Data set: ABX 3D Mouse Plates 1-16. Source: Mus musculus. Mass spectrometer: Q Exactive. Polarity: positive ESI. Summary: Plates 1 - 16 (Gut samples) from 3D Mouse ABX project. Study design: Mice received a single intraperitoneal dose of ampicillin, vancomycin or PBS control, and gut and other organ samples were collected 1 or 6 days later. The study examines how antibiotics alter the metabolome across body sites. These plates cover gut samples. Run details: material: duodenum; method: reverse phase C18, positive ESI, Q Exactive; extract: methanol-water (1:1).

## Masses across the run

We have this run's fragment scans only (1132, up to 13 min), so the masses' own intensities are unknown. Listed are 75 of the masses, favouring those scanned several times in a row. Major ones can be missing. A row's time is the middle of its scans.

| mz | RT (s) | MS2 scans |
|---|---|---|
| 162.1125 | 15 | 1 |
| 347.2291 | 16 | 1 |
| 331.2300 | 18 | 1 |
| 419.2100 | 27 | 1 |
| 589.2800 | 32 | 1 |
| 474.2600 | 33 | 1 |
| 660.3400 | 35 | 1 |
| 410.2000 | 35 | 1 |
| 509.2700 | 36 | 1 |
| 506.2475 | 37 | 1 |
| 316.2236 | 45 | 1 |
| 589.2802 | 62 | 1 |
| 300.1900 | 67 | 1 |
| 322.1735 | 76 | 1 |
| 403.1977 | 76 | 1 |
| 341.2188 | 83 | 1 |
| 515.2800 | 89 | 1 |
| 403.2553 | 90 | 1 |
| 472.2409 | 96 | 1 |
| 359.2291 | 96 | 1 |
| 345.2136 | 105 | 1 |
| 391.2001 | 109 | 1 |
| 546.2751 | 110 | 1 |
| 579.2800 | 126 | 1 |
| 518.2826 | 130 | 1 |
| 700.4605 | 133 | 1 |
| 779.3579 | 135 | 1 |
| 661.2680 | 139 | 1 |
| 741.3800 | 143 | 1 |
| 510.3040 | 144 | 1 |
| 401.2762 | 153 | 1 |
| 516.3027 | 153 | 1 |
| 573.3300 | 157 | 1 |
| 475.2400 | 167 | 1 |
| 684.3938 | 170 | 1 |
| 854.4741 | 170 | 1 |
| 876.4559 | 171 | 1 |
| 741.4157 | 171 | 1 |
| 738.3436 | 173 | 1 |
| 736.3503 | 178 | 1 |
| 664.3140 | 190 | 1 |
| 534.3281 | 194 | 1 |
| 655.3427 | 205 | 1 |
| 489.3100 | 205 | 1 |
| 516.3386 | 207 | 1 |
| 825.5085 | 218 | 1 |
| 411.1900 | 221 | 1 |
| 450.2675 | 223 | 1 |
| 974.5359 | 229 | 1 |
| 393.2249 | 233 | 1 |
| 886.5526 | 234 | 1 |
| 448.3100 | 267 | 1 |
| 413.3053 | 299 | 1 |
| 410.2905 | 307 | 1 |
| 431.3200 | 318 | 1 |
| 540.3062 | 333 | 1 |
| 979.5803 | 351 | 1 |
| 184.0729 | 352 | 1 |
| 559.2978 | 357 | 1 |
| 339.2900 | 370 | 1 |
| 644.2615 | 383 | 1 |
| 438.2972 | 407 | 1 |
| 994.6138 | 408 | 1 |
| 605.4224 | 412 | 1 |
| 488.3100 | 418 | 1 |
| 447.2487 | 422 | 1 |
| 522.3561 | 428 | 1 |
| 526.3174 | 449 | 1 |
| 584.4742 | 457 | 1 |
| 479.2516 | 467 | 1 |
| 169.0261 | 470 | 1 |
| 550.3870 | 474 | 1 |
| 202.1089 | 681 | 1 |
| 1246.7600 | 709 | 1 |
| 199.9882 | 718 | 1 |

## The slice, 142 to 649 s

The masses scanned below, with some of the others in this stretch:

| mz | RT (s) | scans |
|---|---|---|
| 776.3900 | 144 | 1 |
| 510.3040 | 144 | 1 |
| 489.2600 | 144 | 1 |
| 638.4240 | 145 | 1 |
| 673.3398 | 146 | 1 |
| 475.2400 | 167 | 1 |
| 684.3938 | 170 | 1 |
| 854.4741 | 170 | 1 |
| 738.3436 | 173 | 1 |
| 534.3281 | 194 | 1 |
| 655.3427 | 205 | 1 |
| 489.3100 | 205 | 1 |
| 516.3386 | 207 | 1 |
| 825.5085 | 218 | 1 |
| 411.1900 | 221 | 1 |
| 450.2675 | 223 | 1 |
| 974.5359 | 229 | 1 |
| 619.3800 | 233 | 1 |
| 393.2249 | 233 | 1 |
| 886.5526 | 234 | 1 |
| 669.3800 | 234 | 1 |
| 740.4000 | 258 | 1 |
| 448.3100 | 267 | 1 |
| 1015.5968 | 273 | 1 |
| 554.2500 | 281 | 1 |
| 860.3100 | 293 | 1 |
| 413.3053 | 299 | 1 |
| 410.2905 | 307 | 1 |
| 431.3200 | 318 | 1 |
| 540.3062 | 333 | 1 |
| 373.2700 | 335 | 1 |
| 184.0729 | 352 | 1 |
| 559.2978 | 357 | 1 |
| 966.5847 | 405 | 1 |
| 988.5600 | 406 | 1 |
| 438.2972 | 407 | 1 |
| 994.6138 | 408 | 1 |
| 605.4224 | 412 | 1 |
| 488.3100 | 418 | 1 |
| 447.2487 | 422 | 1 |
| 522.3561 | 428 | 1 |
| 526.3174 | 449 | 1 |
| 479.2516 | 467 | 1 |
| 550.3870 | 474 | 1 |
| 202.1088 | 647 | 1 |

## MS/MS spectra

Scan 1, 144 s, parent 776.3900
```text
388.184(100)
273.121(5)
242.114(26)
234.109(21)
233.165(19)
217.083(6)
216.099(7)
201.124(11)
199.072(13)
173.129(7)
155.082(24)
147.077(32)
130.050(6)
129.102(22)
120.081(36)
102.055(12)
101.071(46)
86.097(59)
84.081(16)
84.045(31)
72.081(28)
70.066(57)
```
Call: Small ions: 173.129 C8H17N2O2+, 155.082 C7H11N2O2+, 147.077 C5H11N2O3+, 130.050 C5H8NO3+, 120.081 C8H10N+, 102.055 C4H8NO2+, 101.071 C4H9N2O+, 86.097 C5H12N+, 84.081 C5H10N+, 84.045 C4H6NO+, 72.081 C4H10N+, 70.066 C4H8N+. Commonly read as 120.081 (phenylalanine immonium), 86.097 (leucine or isoleucine immonium), 84.081 (lysine or pipecolate immonium), though other structures fit.

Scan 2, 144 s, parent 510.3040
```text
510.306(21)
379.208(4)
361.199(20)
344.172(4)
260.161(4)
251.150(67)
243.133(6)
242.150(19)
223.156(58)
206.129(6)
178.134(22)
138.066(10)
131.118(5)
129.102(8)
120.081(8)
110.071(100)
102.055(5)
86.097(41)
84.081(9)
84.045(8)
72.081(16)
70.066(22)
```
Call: Ion C23H40N7O6+, likely [M+H]+ of C23H39N7O6; structure open. (p = 0.76).
Fragment ions: 70.066 C4H8N+ | 72.081 C4H10N+ | 84.045 C4H6NO+ | 84.081 C5H10N+ | 86.097 C5H12N+ | 102.055 C4H8NO2+ | 110.071 C5H8N3+ | 120.081 C8H10N+ | 131.118 C6H15N2O+ | 138.066 C6H8N3O+ | 178.134 C10H16N3+ | 206.129 C11H16N3O+ | 223.156 C11H19N4O+ | 242.150 C11H20N3O3+ | 243.133 C11H19N2O4+ | 251.150 C12H19N4O2+ | 260.161 C11H22N3O4+ | 361.199 C17H25N6O3+ | 379.208 C17H27N6O4+ | 510.306 precursor

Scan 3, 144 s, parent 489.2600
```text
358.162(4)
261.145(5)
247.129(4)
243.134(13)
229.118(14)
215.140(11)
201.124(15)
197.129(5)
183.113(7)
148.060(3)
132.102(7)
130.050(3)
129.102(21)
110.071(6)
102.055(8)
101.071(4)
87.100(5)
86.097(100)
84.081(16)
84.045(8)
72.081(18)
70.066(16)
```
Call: Ranked ion formulas (unconfirmed): C26H37N2O7+, score 0.64. Assuming C26H37N2O7+: peaks explained: 261.145 C11H21N2O5+, 247.129 C10H19N2O5+, 243.134 C11H19N2O4+, 229.118 C10H17N2O4+, 215.140 C10H19N2O3+, 201.124 C9H17N2O3+, 197.129 C10H17N2O2+, 183.113 C9H15N2O2+, 132.102 C6H14NO2+, 102.055 C4H8NO2+, 101.071 C4H9N2O+, 86.097 C5H12N+, 84.081 C5H10N+, 84.045 C4H6NO+, 72.081 C4H10N+, 70.066 C4H8N+.

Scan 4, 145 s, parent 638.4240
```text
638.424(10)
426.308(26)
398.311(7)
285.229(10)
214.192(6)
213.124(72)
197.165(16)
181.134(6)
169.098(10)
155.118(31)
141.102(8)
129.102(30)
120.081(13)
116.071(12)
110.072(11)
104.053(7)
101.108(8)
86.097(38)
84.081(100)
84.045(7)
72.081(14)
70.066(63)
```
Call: Ion C31H56N7O7+, likely [M+H]+ of C31H55N7O7; structure open. (p = 0.89).
Fragment ions: 70.066 C4H8N+ | 72.081 C4H10N+ | 84.045 C4H6NO+ | 84.081 C5H10N+ | 86.097 C5H12N+ | 101.108 C5H13N2+ | 110.072 C5H8N3+ | 116.071 C5H10NO2+ | 120.081 C8H10N+ | 141.102 C7H13N2O+ | 155.118 C8H15N2O+ | 169.098 C8H13N2O2+ | 181.134 C10H17N2O+ | 197.165 C11H21N2O+ | 213.124 C10H17N2O3+ | 214.192 C11H24N3O+ | 285.229 C14H29N4O2+ | 426.308 C21H40N5O4+ | 638.424 precursor

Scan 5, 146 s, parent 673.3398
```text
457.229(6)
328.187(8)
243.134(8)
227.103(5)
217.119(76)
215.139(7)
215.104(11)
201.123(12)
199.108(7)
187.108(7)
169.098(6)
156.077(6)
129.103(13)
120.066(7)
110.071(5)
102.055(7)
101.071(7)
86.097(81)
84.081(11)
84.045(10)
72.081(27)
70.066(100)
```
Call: Best ion formula, uncertain: C29H49N6O12+. (p = 0.69).
Fragment ions: 70.066 C4H8N+ | 72.081 C4H10N+ | 84.045 C4H6NO+ | 84.081 C5H10N+ | 86.097 C5H12N+ | 101.071 C4H9N2O+ | 102.055 C4H8NO2+ | 110.071 C5H8N3+ | 120.066 C4H10NO3+ | 156.077 C6H10N3O2+ | 169.098 C8H13N2O2+ | 187.108 C8H15N2O3+ | 199.108 C9H15N2O3+ | 201.123 C9H17N2O3+ | 215.139 C10H19N2O3+ | 217.119 C9H17N2O4+ | 227.103 C10H15N2O4+ | 243.134 C11H19N2O4+ | 328.187 C15H26N3O5+

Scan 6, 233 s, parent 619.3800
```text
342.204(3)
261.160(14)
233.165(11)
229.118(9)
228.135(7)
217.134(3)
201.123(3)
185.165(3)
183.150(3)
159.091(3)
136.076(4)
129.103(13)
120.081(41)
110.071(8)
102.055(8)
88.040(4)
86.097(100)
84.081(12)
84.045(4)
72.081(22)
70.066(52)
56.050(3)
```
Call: Small ions: 120.081 C8H10N+, 110.071 C5H8N3+, 102.055 C4H8NO2+, 86.097 C5H12N+, 84.081 C5H10N+, 72.081 C4H10N+, 70.066 C4H8N+. Commonly read as 120.081 (phenylalanine immonium), 86.097 (leucine or isoleucine immonium), 70.066 (proline immonium), though other structures fit.

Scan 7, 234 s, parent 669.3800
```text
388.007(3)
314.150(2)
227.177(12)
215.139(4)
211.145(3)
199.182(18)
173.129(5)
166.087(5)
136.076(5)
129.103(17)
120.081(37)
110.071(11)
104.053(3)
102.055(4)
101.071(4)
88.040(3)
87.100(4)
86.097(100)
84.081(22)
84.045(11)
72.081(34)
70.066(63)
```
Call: Small ions: 166.087 C9H12NO2+, 136.076 C8H10NO+, 120.081 C8H10N+, 110.071 C5H8N3+, 86.097 C5H12N+, 84.081 C5H10N+, 84.045 C4H6NO+, 72.081 C4H10N+, 70.066 C4H8N+. Commonly read as 120.081 (phenylalanine immonium), 86.097 (leucine or isoleucine immonium), 84.081 (lysine or pipecolate immonium), though other structures fit. Ranked ion formulas (unconfirmed): C30H57N2O14+, score 0.10.

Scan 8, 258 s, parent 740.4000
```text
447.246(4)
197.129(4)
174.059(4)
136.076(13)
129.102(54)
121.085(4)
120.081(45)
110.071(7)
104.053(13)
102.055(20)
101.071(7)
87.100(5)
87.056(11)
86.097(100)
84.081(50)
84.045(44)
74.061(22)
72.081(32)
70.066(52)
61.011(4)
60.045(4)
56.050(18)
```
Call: Small ions: 136.076 C8H10NO+, 120.081 C8H10N+, 110.071 C5H8N3+, 102.055 C4H8NO2+, 101.071 C4H9N2O+, 87.056 C3H7N2O+, 86.097 C5H12N+, 84.081 C5H10N+, 84.045 C4H6NO+, 74.061 C3H8NO+, 72.081 C4H10N+, 70.066 C4H8N+, 56.050 C3H6N+. Commonly read as 120.081 (phenylalanine immonium), 86.097 (leucine or isoleucine immonium), 84.081 (lysine or pipecolate immonium), though other structures fit.

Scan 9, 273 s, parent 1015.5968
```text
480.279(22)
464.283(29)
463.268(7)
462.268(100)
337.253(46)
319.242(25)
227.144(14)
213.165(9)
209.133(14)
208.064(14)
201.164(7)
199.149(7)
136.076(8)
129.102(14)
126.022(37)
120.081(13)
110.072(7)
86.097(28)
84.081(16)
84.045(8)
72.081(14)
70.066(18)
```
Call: Small ions: 136.076 C8H10NO+, 120.081 C8H10N+, 110.072 C5H8N3+, 86.097 C5H12N+, 84.081 C5H10N+, 84.045 C4H6NO+, 72.081 C4H10N+, 70.066 C4H8N+. Commonly read as 86.097 (leucine or isoleucine immonium), 84.081 (lysine or pipecolate immonium), 70.066 (proline immonium), though other structures fit.

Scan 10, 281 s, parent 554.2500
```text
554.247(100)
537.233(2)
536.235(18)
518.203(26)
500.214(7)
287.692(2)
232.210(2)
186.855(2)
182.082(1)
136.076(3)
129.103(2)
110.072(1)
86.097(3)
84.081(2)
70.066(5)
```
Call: Small ions: 136.076 C8H10NO+, 86.097 C5H12N+, 84.081 C5H10N+, 70.066 C4H8N+. Commonly read as 70.066 (proline immonium), though other structures fit.

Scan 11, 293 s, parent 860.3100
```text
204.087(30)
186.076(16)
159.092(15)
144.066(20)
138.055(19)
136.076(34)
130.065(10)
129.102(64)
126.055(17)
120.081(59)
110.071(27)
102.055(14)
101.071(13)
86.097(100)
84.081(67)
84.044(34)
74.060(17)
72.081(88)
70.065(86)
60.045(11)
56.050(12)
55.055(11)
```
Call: Small ions: 159.092 C10H11N2+, 144.066 C6H10NO3+, 138.055 C7H8NO2+, 136.076 C8H10NO+, 130.065 C9H8N+, 126.055 C6H8NO2+, 120.081 C8H10N+, 110.071 C5H8N3+, 102.055 C4H8NO2+, 101.071 C4H9N2O+, 86.097 C5H12N+, 84.081 C5H10N+, 84.044 C4H6NO+, 74.060 C3H8NO+, 72.081 C4H10N+, 70.065 C4H8N+, 60.045 C2H6NO+, 56.050 C3H6N+, 55.055 C4H7+. Commonly read as 136.076 (tyrosine immonium), 120.081 (phenylalanine immonium), 110.071 (histidine immonium), though other structures fit.

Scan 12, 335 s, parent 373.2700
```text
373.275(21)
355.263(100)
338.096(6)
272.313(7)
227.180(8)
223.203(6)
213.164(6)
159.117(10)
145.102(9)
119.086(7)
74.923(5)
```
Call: Small ions: 159.117 C12H15+, 145.102 C11H13+, 119.086 C9H11+.

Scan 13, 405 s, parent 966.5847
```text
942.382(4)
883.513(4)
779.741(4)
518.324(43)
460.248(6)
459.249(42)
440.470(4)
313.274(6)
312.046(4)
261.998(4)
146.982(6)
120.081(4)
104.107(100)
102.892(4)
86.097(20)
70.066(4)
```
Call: Small ions: 104.107 C5H14NO+, 86.097 C5H12N+. Commonly read as 104.107 (choline), 86.097 (leucine or isoleucine immonium), though other structures fit.

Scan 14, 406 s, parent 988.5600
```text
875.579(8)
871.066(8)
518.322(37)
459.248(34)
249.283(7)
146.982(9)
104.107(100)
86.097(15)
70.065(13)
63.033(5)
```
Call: Small ions: 104.107 C5H14NO+, 86.097 C5H12N+, 70.065 C4H8N+. Commonly read as 104.107 (choline), 86.097 (leucine or isoleucine immonium), though other structures fit.

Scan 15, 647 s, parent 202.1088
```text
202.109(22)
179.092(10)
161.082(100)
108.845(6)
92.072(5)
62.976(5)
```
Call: Best ion formula, uncertain: C10H12N5+. (p = 0.90).
Fragment ions: 161.082 C8H9N4+ | 202.109 precursor

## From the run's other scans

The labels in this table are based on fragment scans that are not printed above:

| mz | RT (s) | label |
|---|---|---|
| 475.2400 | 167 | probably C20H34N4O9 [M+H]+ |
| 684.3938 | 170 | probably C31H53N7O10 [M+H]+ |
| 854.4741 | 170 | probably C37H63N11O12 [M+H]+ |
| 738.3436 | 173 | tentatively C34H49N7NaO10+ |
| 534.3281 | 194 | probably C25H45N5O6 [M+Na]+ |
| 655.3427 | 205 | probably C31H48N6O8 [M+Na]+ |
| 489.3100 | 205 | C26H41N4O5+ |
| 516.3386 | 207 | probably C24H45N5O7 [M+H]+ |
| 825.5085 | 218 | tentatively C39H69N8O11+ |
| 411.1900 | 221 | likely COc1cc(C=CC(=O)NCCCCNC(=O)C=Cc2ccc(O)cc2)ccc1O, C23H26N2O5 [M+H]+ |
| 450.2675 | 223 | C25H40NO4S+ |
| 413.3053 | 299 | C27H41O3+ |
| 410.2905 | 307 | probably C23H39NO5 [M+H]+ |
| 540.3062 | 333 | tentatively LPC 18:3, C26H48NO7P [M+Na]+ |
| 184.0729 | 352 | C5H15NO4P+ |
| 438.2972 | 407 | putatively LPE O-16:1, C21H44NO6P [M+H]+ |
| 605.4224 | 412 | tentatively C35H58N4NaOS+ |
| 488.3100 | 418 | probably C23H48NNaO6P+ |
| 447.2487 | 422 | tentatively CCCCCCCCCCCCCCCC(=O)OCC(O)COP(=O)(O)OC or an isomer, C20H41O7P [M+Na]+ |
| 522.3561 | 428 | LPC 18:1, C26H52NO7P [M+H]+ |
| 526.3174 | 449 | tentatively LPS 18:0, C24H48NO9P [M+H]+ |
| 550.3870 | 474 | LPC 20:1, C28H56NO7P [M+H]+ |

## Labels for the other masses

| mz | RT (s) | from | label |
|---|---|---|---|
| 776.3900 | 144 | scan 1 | unknown |
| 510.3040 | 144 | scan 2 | probably C23H39N7O6 [M+H]+ |
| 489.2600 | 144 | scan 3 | unknown |
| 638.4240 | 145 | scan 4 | probably C31H55N7O7 [M+H]+ |
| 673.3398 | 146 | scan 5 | tentatively C29H49N6O12+ |
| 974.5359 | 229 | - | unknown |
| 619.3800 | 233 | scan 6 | unknown |
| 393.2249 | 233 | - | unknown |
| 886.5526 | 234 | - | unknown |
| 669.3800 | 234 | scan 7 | unknown |
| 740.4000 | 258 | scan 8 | unknown |
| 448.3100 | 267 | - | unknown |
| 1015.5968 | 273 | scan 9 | unknown |
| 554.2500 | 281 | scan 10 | unknown |
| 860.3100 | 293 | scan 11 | unknown |
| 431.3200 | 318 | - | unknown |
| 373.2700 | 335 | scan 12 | unknown |
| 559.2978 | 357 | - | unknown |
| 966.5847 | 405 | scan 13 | unknown |
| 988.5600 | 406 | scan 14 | unknown |
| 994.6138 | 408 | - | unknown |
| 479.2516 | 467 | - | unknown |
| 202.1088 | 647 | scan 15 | tentatively C10H12N5+ |